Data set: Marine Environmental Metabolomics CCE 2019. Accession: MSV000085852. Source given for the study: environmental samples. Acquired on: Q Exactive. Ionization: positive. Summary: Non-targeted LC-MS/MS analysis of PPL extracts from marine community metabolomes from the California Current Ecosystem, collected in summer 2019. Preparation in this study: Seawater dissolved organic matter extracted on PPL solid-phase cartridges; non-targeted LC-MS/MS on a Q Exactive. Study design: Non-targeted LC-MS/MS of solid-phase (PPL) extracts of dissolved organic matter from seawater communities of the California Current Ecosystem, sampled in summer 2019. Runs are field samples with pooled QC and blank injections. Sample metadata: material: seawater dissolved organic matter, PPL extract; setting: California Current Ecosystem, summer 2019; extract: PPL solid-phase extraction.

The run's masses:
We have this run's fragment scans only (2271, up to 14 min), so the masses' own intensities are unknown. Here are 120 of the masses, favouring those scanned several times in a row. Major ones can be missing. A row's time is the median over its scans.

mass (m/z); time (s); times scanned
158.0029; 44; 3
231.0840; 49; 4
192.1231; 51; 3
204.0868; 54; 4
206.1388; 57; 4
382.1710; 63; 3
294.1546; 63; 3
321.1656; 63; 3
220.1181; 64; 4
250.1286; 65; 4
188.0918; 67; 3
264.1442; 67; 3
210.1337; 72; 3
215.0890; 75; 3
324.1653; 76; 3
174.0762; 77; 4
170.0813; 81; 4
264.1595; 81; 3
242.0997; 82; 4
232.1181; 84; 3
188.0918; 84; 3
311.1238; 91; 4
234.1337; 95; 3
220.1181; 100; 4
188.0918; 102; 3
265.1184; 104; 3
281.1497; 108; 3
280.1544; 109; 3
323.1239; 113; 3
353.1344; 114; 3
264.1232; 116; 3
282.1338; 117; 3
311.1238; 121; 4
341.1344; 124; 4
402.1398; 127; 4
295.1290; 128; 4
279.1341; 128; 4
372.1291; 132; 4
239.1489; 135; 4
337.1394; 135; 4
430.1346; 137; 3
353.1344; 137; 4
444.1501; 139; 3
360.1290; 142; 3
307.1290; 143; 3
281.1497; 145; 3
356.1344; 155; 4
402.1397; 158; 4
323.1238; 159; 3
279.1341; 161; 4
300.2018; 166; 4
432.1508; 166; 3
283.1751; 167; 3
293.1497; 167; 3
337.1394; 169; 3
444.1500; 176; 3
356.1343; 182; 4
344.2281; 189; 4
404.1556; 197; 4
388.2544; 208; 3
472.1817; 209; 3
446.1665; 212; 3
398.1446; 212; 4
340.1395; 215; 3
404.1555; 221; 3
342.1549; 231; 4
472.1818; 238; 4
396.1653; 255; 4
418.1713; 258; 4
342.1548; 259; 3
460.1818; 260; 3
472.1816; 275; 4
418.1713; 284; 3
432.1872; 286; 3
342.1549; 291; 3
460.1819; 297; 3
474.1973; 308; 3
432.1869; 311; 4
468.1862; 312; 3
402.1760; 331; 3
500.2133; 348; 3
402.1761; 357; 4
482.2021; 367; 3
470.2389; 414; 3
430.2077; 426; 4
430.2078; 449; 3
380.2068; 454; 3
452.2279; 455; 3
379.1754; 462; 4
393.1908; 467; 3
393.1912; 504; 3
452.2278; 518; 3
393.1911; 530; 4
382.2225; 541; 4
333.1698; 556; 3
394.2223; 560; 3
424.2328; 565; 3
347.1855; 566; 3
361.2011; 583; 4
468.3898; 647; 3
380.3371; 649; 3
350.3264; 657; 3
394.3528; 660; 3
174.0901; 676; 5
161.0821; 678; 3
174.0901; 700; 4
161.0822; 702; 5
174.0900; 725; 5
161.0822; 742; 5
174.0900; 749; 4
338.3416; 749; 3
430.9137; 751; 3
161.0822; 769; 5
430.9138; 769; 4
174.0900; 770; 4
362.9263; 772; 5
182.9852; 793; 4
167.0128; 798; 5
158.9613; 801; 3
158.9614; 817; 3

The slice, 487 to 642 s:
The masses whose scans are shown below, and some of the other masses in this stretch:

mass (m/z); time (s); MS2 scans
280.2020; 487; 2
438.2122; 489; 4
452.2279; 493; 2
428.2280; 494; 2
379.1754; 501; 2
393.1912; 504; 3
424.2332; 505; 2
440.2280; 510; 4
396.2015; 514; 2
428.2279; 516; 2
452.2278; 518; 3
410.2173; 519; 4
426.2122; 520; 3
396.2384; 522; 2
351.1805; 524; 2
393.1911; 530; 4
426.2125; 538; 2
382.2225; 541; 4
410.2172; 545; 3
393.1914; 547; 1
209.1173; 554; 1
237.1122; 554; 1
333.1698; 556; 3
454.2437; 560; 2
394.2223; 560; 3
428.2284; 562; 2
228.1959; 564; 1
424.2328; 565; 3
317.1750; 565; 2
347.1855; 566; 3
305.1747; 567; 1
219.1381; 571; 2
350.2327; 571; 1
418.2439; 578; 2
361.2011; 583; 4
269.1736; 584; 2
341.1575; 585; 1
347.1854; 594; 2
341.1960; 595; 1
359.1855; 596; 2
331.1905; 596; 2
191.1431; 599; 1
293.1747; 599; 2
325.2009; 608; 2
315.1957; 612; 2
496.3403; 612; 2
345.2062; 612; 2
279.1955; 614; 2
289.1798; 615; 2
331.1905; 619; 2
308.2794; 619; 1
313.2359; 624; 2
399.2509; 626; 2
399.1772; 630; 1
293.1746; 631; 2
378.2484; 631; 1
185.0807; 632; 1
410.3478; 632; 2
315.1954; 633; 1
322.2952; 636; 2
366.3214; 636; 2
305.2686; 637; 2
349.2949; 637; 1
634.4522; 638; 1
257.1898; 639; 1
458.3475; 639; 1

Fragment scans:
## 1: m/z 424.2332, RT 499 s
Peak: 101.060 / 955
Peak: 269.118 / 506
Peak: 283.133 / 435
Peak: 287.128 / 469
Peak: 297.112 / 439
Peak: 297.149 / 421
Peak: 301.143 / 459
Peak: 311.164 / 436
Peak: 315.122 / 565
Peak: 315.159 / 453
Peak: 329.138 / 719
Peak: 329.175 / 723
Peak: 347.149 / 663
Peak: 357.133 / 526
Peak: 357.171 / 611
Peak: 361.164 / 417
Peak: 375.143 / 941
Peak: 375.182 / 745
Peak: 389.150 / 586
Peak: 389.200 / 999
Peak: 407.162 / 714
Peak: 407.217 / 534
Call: Ion C22H34NO7+, likely [M+NH4]+ of C22H30O7; structure open.

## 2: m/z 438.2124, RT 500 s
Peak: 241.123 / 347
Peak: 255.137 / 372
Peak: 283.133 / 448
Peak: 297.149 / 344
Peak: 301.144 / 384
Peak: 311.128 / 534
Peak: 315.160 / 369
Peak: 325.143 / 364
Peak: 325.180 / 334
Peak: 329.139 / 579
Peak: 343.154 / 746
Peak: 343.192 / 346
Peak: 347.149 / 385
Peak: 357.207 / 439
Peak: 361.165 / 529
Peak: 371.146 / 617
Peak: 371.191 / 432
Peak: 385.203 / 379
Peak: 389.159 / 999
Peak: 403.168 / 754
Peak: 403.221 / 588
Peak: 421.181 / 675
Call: Ion C22H32NO8+, likely [M+NH4]+ of C22H28O8; structure open.

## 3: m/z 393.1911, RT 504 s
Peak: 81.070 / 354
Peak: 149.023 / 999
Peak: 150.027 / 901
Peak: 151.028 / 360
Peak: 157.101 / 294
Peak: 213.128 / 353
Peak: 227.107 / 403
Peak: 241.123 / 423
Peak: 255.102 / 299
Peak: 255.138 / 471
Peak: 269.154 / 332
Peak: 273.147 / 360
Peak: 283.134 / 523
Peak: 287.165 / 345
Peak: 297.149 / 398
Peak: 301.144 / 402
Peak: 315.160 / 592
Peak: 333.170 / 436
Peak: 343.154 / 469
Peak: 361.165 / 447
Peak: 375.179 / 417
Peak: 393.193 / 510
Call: Ion C21H29O7+, likely [M+H]+ of C21H28O7; structure open. (p = 0.71).
Peaks:
  81.070 = C6H9+
  149.023 = C8H5O3+
  157.101 = C12H13+
  213.128 = C15H17O+
  241.123 = C16H17O2+
  255.138 = C17H19O2+
  269.154 = C18H21O2+
  283.134 = C18H19O3+
  287.165 = C18H23O3+
  297.149 = C19H21O3+
  301.144 = C18H21O4+ (C3H8O3 lost)
  315.160 = C19H23O4+ (C2H6O3 lost)
  333.170 = C19H25O5+ (C2H4O2 lost)
  343.154 = C20H23O5+
  361.165 = C20H25O6+ (CH4O lost)
  393.193 = C21H29O7+ (precursor)

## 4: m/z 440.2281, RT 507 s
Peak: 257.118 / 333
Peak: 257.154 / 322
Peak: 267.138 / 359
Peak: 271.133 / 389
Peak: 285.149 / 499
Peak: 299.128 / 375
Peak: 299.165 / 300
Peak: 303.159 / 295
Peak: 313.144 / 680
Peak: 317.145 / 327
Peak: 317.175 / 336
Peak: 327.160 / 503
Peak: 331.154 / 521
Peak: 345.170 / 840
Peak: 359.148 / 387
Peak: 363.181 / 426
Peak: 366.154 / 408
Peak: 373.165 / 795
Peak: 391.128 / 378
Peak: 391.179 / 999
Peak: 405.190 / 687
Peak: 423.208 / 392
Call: Ion C22H34NO8+, likely [M+NH4]+ of C22H30O8; structure open.

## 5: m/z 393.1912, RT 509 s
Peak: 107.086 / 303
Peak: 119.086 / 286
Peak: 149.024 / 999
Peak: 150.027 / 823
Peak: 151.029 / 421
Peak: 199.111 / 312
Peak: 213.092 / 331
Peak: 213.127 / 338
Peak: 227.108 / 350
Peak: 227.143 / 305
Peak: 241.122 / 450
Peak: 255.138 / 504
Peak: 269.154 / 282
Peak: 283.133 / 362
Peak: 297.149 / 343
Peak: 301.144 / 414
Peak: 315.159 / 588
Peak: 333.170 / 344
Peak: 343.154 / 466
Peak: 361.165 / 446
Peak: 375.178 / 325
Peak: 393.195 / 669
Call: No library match. No formula scored well. Fragments with one fitting formula: 119.086 C9H11+, 107.086 C8H11+.

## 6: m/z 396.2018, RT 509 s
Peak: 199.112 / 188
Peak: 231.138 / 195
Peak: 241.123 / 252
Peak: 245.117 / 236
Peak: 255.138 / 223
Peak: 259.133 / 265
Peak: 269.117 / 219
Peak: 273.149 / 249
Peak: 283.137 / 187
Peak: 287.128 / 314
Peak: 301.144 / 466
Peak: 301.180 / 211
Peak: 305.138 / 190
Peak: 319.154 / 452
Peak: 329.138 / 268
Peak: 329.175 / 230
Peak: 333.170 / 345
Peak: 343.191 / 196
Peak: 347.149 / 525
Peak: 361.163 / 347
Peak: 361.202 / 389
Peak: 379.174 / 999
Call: Ion C20H30NO7+, likely [M+NH4]+ of C20H26O7; structure open. (p = 0.95).
Peaks:
  199.112 = C14H15O+
  269.117 = C17H17O3+
  273.149 = C17H21O3+
  287.128 = C17H19O4+
  301.144 = C18H21O4+
  305.138 = C17H21O5+ (C3H9NO2 lost)
  319.154 = C18H23O5+ (C2H7NO2 lost)
  329.138 = C19H21O5+
  347.149 = C19H23O6+

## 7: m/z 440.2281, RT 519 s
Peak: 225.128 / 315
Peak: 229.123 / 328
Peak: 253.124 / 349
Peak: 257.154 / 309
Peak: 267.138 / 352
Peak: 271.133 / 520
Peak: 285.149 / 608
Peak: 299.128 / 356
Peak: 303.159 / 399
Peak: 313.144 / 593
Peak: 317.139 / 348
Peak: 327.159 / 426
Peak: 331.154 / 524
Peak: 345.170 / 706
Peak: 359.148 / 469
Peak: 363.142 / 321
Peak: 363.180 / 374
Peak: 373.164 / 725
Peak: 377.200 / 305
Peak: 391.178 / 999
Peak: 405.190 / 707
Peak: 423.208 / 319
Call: Ion C22H34NO8+, likely [M+NH4]+ of C22H30O8; structure open.

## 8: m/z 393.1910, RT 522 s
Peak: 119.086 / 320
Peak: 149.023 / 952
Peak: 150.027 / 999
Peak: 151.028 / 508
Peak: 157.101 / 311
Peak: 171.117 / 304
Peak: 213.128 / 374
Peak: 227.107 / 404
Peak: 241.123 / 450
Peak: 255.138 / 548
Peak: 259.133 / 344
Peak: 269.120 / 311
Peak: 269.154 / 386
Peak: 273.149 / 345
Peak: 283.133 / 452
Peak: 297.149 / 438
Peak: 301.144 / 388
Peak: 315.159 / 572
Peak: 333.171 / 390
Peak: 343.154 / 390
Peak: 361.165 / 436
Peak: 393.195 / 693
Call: Ion C21H29O7+, likely [M+H]+ of C21H28O7; structure open. (p = 0.82).
Peaks:
  119.086 = C9H11+
  149.023 = C8H5O3+
  157.101 = C12H13+
  171.117 = C13H15+
  213.128 = C15H17O+
  227.107 = C15H15O2+
  241.123 = C16H17O2+
  255.138 = C17H19O2+
  259.133 = C16H19O3+
  269.154 = C18H21O2+
  273.149 = C17H21O3+
  297.149 = C19H21O3+
  301.144 = C18H21O4+ (C3H8O3 lost)
  315.159 = C19H23O4+ (C2H6O3 lost)
  333.171 = C19H25O5+ (C2H4O2 lost)
  343.154 = C20H23O5+
  361.165 = C20H25O6+ (CH4O lost)
  393.195 = C21H29O7+ (precursor)

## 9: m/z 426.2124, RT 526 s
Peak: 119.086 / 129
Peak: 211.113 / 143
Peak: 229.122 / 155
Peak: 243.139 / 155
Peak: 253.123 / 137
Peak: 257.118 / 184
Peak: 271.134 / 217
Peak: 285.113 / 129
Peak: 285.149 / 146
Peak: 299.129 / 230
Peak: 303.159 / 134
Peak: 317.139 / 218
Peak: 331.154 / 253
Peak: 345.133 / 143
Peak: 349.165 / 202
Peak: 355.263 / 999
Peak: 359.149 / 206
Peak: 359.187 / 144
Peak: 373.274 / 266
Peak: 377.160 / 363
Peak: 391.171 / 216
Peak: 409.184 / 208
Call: Ion C21H32NO8+, likely [M+NH4]+ of C21H28O8; structure open. (p = 0.95).
Peaks:
  119.086 = C9H11+
  211.113 = C15H15O+
  229.122 = C15H17O2+
  243.139 = C16H19O2+
  285.149 = C18H21O3+
  299.129 = C18H19O4+
  303.159 = C18H23O4+
  317.139 = C18H21O5+
  331.154 = C19H23O5+
  345.133 = C19H21O6+
  349.165 = C19H25O6+ (C2H7NO2 lost)
  377.160 = C20H25O7+

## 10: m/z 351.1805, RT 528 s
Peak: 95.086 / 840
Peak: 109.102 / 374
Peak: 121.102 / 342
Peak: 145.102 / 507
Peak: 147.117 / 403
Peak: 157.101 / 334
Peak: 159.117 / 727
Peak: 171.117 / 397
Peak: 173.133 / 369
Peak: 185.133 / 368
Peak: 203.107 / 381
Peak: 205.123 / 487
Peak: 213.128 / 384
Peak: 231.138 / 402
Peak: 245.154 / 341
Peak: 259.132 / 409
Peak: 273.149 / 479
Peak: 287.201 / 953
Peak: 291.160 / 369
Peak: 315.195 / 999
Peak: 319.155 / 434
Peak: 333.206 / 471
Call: Ion formula C19H27O6+; adduct and structure open. (p = 0.99).
Peaks:
  95.086 = C7H11+
  109.102 = C8H13+
  121.102 = C9H13+
  145.102 = C11H13+
  147.117 = C11H15+
  157.101 = C12H13+
  159.117 = C12H15+
  171.117 = C13H15+
  173.133 = C13H17+
  185.133 = C14H17+
  203.107 = C13H15O2+
  205.123 = C13H17O2+
  213.128 = C15H17O+
  245.154 = C16H21O2+
  273.149 = C17H21O3+ (C2H6O3 lost)
  291.160 = C17H23O4+ (C2H4O2 lost)
  319.155 = C18H23O5+ (CH4O lost)

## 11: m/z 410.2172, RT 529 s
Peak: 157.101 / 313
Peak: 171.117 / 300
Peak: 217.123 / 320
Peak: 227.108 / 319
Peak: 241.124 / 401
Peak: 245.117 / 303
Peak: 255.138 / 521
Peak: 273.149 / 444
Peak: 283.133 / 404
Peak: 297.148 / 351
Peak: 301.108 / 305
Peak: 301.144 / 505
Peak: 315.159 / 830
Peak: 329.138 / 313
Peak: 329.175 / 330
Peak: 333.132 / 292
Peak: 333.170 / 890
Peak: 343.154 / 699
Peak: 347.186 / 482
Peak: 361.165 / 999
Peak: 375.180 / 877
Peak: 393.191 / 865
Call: Ion C21H32NO7+, likely [M+NH4]+ of C21H28O7; structure open. (p = 0.95).
Peaks:
  157.101 = C12H13+
  171.117 = C13H15+
  217.123 = C14H17O2+
  273.149 = C17H21O3+
  301.144 = C18H21O4+
  315.159 = C19H23O4+
  329.175 = C20H25O4+
  333.170 = C19H25O5+ (C2H7NO2 lost)
  343.154 = C20H23O5+
  347.186 = C20H27O5+ (CH5NO2 lost)
  375.180 = C21H27O6+ (H2O + NH3 lost)
  393.191 = C21H29O7+ (NH3 lost)

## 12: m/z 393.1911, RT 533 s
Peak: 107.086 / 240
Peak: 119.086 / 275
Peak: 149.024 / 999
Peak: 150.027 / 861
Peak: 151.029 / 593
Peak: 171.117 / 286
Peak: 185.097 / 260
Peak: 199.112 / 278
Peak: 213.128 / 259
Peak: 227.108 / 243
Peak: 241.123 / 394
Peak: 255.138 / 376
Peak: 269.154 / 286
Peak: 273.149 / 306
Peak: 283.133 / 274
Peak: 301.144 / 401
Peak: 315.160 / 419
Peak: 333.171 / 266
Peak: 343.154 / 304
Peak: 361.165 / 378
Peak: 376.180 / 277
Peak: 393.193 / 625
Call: Ion C21H29O7+, likely [M+H]+ of C21H28O7; structure open. (p = 0.82).
Peaks:
  107.086 = C8H11+
  119.086 = C9H11+
  149.024 = C8H5O3+
  171.117 = C13H15+
  185.097 = C13H13O+
  199.112 = C14H15O+
  213.128 = C15H17O+
  227.108 = C15H15O2+
  241.123 = C16H17O2+
  269.154 = C18H21O2+
  273.149 = C17H21O3+
  283.133 = C18H19O3+
  301.144 = C18H21O4+ (C3H8O3 lost)
  315.160 = C19H23O4+ (C2H6O3 lost)
  333.171 = C19H25O5+ (C2H4O2 lost)
  343.154 = C20H23O5+
  361.165 = C20H25O6+ (CH4O lost)
  393.193 = C21H29O7+ (precursor)

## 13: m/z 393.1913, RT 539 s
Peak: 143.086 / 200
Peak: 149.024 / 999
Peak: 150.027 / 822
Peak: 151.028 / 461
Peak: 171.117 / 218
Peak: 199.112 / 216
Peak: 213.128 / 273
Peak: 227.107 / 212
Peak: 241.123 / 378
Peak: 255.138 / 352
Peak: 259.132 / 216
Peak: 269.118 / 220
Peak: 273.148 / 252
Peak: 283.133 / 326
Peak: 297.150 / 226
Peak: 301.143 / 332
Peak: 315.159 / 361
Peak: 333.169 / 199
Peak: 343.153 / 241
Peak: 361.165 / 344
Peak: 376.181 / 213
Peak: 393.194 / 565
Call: Ion C21H29O7+, likely [M+H]+ of C21H28O7; structure open. A better scan would help confirm this. (p = 0.79).
Peaks:
  143.086 = C11H11+
  149.024 = C8H5O3+
  171.117 = C13H15+
  199.112 = C14H15O+
  213.128 = C15H17O+
  227.107 = C15H15O2+
  241.123 = C16H17O2+
  255.138 = C17H19O2+
  283.133 = C18H19O3+
  297.150 = C19H21O3+
  361.165 = C20H25O6+ (CH4O lost)
  393.194 = C21H29O7+ (precursor)

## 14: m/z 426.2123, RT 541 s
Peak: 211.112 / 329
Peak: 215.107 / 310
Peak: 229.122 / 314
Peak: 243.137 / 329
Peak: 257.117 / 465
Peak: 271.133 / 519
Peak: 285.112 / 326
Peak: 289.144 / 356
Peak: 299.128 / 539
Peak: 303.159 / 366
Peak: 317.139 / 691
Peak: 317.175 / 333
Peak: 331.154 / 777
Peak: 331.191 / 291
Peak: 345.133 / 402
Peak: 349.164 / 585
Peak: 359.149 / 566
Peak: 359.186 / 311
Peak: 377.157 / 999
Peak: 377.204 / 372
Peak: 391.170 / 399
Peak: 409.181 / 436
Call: Ion C21H32NO8+, likely [M+NH4]+ of C21H28O8; structure open.

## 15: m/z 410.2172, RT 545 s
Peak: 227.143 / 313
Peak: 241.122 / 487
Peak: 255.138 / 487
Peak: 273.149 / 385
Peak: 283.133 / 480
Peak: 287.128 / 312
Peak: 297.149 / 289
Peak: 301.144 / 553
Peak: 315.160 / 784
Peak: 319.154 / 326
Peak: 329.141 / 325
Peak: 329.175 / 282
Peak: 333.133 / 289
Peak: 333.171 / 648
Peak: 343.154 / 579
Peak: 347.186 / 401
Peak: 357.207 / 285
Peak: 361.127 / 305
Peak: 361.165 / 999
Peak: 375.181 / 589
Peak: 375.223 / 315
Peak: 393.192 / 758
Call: Ion C21H32NO7+, likely [M+NH4]+ of C21H28O7; structure open. (p = 0.95).
Peaks:
  227.143 = C16H19O+
  273.149 = C17H21O3+
  283.133 = C18H19O3+
  297.149 = C19H21O3+
  301.144 = C18H21O4+
  315.160 = C19H23O4+
  329.141 = C19H21O5+
  329.175 = C20H25O4+
  333.171 = C19H25O5+ (C2H7NO2 lost)
  343.154 = C20H23O5+
  347.186 = C20H27O5+ (CH5NO2 lost)
  375.181 = C21H27O6+ (H2O + NH3 lost)
  393.192 = C21H29O7+ (NH3 lost)

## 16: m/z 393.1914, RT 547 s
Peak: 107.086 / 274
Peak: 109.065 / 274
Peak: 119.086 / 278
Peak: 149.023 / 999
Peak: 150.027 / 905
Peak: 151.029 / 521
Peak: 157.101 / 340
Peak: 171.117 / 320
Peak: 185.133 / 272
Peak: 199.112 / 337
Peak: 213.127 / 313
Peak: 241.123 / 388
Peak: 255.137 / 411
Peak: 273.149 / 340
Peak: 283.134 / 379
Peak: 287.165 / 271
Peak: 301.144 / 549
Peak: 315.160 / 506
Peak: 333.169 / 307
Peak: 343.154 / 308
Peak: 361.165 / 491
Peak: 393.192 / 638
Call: Ion C21H29O7+, likely [M+H]+ of C21H28O7; structure open. (p = 0.83).
Peaks:
  107.086 = C8H11+
  109.065 = C7H9O+
  119.086 = C9H11+
  149.023 = C8H5O3+
  157.101 = C12H13+
  171.117 = C13H15+
  185.133 = C14H17+
  199.112 = C14H15O+
  241.123 = C16H17O2+
  273.149 = C17H21O3+
  283.134 = C18H19O3+
  287.165 = C18H23O3+
  301.144 = C18H21O4+ (C3H8O3 lost)
  315.160 = C19H23O4+ (C2H6O3 lost)
  343.154 = C20H23O5+
  393.192 = C21H29O7+ (precursor)

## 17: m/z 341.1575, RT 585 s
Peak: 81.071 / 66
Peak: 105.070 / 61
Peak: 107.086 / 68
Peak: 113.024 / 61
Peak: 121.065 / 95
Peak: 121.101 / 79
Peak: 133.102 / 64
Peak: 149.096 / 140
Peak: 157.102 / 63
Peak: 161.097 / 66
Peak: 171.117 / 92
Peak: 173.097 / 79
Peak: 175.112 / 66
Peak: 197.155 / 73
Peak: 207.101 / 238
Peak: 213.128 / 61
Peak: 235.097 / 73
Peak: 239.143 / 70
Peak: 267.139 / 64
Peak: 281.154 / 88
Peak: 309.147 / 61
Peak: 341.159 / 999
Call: Ion C15H26NaO7+, likely [M+Na]+ of C15H26O7; structure open. (p = 0.89). Likely class: Carboxylic acids and derivatives. Another ion of the same compound would help confirm this.
Peaks:
  81.071 = C6H9+
  105.070 = C8H9+
  107.086 = C8H11+
  113.024 = C5H5O3+
  121.065 = C8H9O+
  121.101 = C9H13+
  133.102 = C10H13+
  149.096 = C10H13O+
  157.102 = C12H13+
  161.097 = C11H13O+
  171.117 = C13H15+
  173.097 = C12H13O+
  175.112 = C12H15O+
  197.155 = C12H21O2+
  235.097 = C13H15O4+
  341.159 = C15H26NaO7+ (precursor)

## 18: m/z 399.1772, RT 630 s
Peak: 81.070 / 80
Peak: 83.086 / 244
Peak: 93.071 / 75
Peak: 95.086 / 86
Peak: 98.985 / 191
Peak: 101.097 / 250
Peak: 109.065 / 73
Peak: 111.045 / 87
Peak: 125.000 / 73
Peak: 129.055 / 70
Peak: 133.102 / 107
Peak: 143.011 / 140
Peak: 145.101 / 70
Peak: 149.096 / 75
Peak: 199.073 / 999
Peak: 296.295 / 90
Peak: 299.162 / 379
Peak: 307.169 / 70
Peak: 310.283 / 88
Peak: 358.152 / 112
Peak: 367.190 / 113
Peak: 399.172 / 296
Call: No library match. Tentative formulas, best first: C16H32O9P+ 0.19. Fragments with one fitting formula: 133.102 C10H13+, 129.055 C6H9O3+, 111.045 C6H7O2+, 109.065 C7H9O+, 101.097 C6H13O+, 95.086 C7H11+, 93.071 C7H9+, 83.086 C6H11+, 81.070 C6H9+.

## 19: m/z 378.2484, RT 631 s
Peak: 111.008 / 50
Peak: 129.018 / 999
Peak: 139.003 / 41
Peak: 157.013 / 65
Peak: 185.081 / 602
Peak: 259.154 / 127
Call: C18H32O7, seen as [M+NH4]+. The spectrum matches Tributyl citrate, CCCCOC(=O)CC(O)(CC(=O)OCCCC)C(=O)OCCCC (MSI level 2).
Peaks:
  111.008 = C5H3O3+
  129.018 = C5H5O4+
  157.013 = C6H5O5+
  185.081 = C9H13O4+
  259.154 = C13H23O5+

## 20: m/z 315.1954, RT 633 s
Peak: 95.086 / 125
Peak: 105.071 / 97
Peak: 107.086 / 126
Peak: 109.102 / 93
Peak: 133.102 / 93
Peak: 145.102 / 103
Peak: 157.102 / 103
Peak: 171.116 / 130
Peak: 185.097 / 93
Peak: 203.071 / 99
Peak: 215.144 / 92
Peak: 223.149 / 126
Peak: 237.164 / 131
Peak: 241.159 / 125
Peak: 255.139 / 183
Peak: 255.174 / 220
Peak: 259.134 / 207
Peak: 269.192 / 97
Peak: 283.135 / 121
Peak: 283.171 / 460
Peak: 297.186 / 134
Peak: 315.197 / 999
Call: Ion formula C20H27O3+; adduct and structure open. (p = 1.00).
Peaks:
  95.086 = C7H11+
  105.071 = C8H9+
  107.086 = C8H11+
  109.102 = C8H13+
  133.102 = C10H13+
  145.102 = C11H13+
  157.102 = C12H13+
  185.097 = C13H13O+
  203.071 = C12H11O3+
  215.144 = C15H19O+
  223.149 = C17H19+ (C3H8O3 lost)
  237.164 = C18H21+ (C2H6O3 lost)
  241.159 = C17H21O+ (C3H6O2 lost)
  255.139 = C17H19O2+ (C3H8O lost)
  255.174 = C18H23O+ (C2H4O2 lost)
  259.134 = C16H19O3+ (C4H8 lost)
  269.192 = C19H25O+ (CH2O2 lost)
  283.171 = C19H23O2+ (CH4O lost)
  297.186 = C20H25O2+ (H2O lost)
  315.197 = C20H27O3+ (precursor)

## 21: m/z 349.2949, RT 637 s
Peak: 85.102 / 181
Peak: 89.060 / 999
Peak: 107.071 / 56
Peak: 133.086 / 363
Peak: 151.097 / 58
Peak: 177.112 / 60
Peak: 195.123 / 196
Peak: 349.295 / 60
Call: Ion formula C19H41O5+; adduct and structure open. (p = 1.00). Likely class: Organooxygen compounds.
Peaks:
  85.102 = C6H13+
  107.071 = C4H11O3+
  151.097 = C6H15O4+
  195.123 = C8H19O5+
  349.295 = C19H41O5+ (precursor)

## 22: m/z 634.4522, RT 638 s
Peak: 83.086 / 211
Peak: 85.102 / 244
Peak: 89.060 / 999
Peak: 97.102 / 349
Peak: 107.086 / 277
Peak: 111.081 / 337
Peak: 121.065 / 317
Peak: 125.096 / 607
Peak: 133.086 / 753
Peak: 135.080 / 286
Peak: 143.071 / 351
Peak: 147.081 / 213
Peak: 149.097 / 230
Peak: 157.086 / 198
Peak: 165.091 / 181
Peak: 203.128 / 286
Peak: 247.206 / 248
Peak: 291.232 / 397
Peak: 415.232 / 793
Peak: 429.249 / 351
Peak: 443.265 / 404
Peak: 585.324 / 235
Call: Nonoxynol-9, CCCCCCCCCc1ccc(OCCOCCOCCOCCOCCOCCOCCOCCOCCO)cc1 or a close isomer (C33H60O10, [M+NH4]+). (p = 0.91).
Peaks:
  83.086 = C6H11+
  85.102 = C6H13+
  89.060 = C4H9O2+
  97.102 = C7H13+
  107.086 = C8H11+
  111.081 = C7H11O+
  121.065 = C8H9O+
  125.096 = C8H13O+
  133.086 = C6H13O3+
  135.080 = C9H11O+
  143.071 = C7H11O3+
  147.081 = C10H11O+
  149.097 = C10H13O+
  157.086 = C8H13O3+
  165.091 = C10H13O2+
  203.128 = C10H19O4+
  247.206 = C17H27O+
  291.232 = C19H31O2+

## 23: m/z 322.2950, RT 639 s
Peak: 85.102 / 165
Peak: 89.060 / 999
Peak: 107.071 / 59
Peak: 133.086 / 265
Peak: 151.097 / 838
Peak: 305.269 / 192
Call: Tentatively 2-[2-(2-undecoxyethoxy)ethoxy]ethanol, CCCCCCCCCCCOCCOCCOCCO or a related isomer (C17H36O4, [M+NH4]+). (p = 0.69). Likely class: Organooxygen compounds.
Peaks:
  85.102 = C6H13+
  107.071 = C4H11O3+
  151.097 = C6H15O4+
  305.269 = C17H37O4+ (NH3 lost)

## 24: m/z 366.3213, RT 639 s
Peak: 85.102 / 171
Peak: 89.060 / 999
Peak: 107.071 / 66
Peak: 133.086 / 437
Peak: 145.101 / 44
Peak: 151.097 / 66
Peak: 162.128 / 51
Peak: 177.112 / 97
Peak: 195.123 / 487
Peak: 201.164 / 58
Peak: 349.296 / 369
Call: Tentatively 2-[2-[2-(2-undecoxyethoxy)ethoxy]ethoxy]ethanol, CCCCCCCCCCCOCCOCCOCCOCCO or a related isomer (C19H40O5, [M+NH4]+). (p = 0.51). Likely class: Organooxygen compounds.
Peaks:
  85.102 = C6H13+
  107.071 = C4H11O3+
  145.101 = C11H13+
  151.097 = C6H15O4+
  162.128 = C11H16N+
  195.123 = C8H19O5+
  201.164 = C15H21+
  349.296 = C19H41O5+ (NH3 lost)
Chance of each structure for C19H40O5 [M+NH4]+:
  2-[2-[2-(2-undecoxyethoxy)ethoxy]ethoxy]ethanol, CCCCCCCCCCCOCCOCCOCCOCCO: 25%
  other: 75%

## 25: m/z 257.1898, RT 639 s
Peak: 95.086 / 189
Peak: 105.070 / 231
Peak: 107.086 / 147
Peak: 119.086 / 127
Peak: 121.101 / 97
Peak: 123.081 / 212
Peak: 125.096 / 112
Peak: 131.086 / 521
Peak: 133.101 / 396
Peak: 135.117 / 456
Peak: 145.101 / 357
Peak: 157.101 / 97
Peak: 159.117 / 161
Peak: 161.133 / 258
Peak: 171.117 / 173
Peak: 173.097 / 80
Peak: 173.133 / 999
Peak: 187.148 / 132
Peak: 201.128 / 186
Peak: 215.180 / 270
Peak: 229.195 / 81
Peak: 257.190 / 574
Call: Ion formula C18H25O+; adduct and structure open. (p = 1.00).
Peaks:
  95.086 = C7H11+
  105.070 = C8H9+
  107.086 = C8H11+
  119.086 = C9H11+
  121.101 = C9H13+
  123.081 = C8H11O+
  125.096 = C8H13O+
  131.086 = C10H11+
  133.101 = C10H13+
  135.117 = C10H15+
  145.101 = C11H13+
  157.101 = C12H13+
  159.117 = C12H15+ (C6H10O lost)
  161.133 = C12H17+ (C6H8O lost)
  171.117 = C13H15+ (C5H10O lost)
  173.097 = C12H13O+ (C6H12 lost)
  173.133 = C13H17+ (C5H8O lost)
  187.148 = C14H19+ (C4H6O lost)
  201.128 = C14H17O+ (C4H8 lost)
  215.180 = C16H23+ (C2H2O lost)
  229.195 = C17H25+ (CO lost)
  257.190 = C18H25O+ (precursor)

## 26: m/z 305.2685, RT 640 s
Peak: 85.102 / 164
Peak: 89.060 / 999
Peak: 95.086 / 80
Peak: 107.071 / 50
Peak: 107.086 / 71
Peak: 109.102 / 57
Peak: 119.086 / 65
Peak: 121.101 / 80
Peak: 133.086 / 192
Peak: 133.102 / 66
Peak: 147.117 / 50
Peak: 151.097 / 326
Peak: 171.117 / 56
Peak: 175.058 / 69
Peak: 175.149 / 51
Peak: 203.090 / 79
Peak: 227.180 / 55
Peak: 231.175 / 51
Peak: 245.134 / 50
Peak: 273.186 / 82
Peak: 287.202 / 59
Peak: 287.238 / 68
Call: Appears at about the same time as scan 23, and together they fit one molecule, C17H36O4, as [M+NH4]+ there and [M+H]+ here. The ion is then C17H37O4+.
Peaks:
  85.102 = C6H13+
  95.086 = C7H11+
  107.071 = C4H11O3+
  107.086 = C8H11+
  109.102 = C8H13+
  119.086 = C9H11+
  121.101 = C9H13+
  133.102 = C10H13+
  147.117 = C11H15+
  151.097 = C6H15O4+
Chance of each structure for C17H36O4 [M+H]+:
  2-[2-(2-undecoxyethoxy)ethoxy]ethanol, CCCCCCCCCCCOCCOCCOCCO: 27%
  other: 73%

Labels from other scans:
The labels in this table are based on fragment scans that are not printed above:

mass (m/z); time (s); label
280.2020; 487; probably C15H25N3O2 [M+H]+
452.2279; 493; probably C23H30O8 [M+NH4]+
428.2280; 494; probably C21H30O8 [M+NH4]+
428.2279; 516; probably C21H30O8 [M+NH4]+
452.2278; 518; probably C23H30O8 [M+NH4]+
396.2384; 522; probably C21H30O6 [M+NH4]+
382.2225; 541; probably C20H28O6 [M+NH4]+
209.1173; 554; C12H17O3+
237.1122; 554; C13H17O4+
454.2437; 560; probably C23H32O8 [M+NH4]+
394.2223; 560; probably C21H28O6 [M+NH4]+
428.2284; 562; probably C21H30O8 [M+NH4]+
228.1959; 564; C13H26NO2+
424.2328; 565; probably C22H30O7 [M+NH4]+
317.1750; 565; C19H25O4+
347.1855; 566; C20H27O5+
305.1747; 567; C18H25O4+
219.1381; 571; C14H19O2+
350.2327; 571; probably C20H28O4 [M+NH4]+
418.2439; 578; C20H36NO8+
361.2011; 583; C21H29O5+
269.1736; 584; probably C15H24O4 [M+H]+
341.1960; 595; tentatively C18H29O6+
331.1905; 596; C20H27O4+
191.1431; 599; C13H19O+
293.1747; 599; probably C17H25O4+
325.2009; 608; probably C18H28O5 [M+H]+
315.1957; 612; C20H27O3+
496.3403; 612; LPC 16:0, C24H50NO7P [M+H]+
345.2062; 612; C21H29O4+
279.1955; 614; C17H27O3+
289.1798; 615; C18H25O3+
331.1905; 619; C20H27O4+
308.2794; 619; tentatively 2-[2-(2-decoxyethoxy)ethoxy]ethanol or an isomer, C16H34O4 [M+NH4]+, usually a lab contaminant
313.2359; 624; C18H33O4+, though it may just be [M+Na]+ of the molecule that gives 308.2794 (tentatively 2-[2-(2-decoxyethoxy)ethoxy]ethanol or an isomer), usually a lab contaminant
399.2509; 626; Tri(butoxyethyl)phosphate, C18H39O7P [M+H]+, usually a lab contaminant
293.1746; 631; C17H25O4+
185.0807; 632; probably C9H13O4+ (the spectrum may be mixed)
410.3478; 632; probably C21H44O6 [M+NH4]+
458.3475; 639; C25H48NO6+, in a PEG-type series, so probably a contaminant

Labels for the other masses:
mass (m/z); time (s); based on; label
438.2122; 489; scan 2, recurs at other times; probably C22H28O8 [M+NH4]+ (perhaps background, or a peak's tail)
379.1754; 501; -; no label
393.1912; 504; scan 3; probably C21H28O7 [M+H]+
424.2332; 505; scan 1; probably C22H30O7 [M+NH4]+
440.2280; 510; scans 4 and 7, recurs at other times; probably C22H30O8 [M+NH4]+ (perhaps background, or a peak's tail)
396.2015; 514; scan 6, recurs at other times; probably C20H26O7 [M+NH4]+ (perhaps background, or a peak's tail)
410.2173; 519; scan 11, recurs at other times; probably C21H28O7 [M+NH4]+ (perhaps background, or a peak's tail)
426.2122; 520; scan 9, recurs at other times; probably C21H28O8 [M+NH4]+ (perhaps background, or a peak's tail)
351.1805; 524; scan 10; C19H27O6+
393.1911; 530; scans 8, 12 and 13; probably C21H28O7 [M+H]+
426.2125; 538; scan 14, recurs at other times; probably C21H28O8 [M+NH4]+ (perhaps background, or a peak's tail)
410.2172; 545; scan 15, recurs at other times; probably C21H28O7 [M+NH4]+ (perhaps background, or a peak's tail)
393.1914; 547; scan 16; probably C21H28O7 [M+H]+
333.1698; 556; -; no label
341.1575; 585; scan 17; probably C15H26O7 [M+Na]+
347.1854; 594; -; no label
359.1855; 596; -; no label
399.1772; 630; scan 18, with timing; probably [M+K]+ of the molecule that gives 378.2484 (putatively Tributyl citrate), usually a lab contaminant
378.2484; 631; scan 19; putatively Tributyl citrate, C18H32O7 [M+NH4]+, usually a lab contaminant
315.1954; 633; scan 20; C20H27O3+
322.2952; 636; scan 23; tentatively 2-[2-(2-undecoxyethoxy)ethoxy]ethanol or an isomer, C17H36O4 [M+NH4]+, usually a lab contaminant
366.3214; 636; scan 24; tentatively 2-[2-[2-(2-undecoxyethoxy)ethoxy]ethoxy]ethanol or an isomer, C19H40O5 [M+NH4]+, usually a lab contaminant
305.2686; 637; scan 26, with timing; probably [M+H]+ of the molecule that gives 322.2952 (tentatively 2-[2-(2-undecoxyethoxy)ethoxy]ethanol or an isomer), usually a lab contaminant
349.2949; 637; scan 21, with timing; probably [M+H]+ of the molecule that gives 366.3214 (C19H40O5), usually a lab contaminant
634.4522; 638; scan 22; Nonoxynol-9 or an isomer, C33H60O10 [M+NH4]+, usually a lab contaminant
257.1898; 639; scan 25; C18H25O+

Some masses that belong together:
- At 631 s, 2 masses probably come from one molecule, putatively Tributyl citrate (C18H32O7), usually a lab contaminant: 378.2484 [M+NH4]+ and 399.1772 [M+K]+.
- At 636 s, 2 masses probably come from one molecule, tentatively 2-[2-(2-undecoxyethoxy)ethoxy]ethanol or an isomer (C17H36O4), usually a lab contaminant: 322.2952 [M+NH4]+ and 305.2686 [M+H]+.
- At 636 s, 2 masses probably come from one molecule, tentatively 2-[2-[2-(2-undecoxyethoxy)ethoxy]ethoxy]ethanol or an isomer (C19H40O5), usually a lab contaminant: 366.3214 [M+NH4]+ and 349.2949 [M+H]+.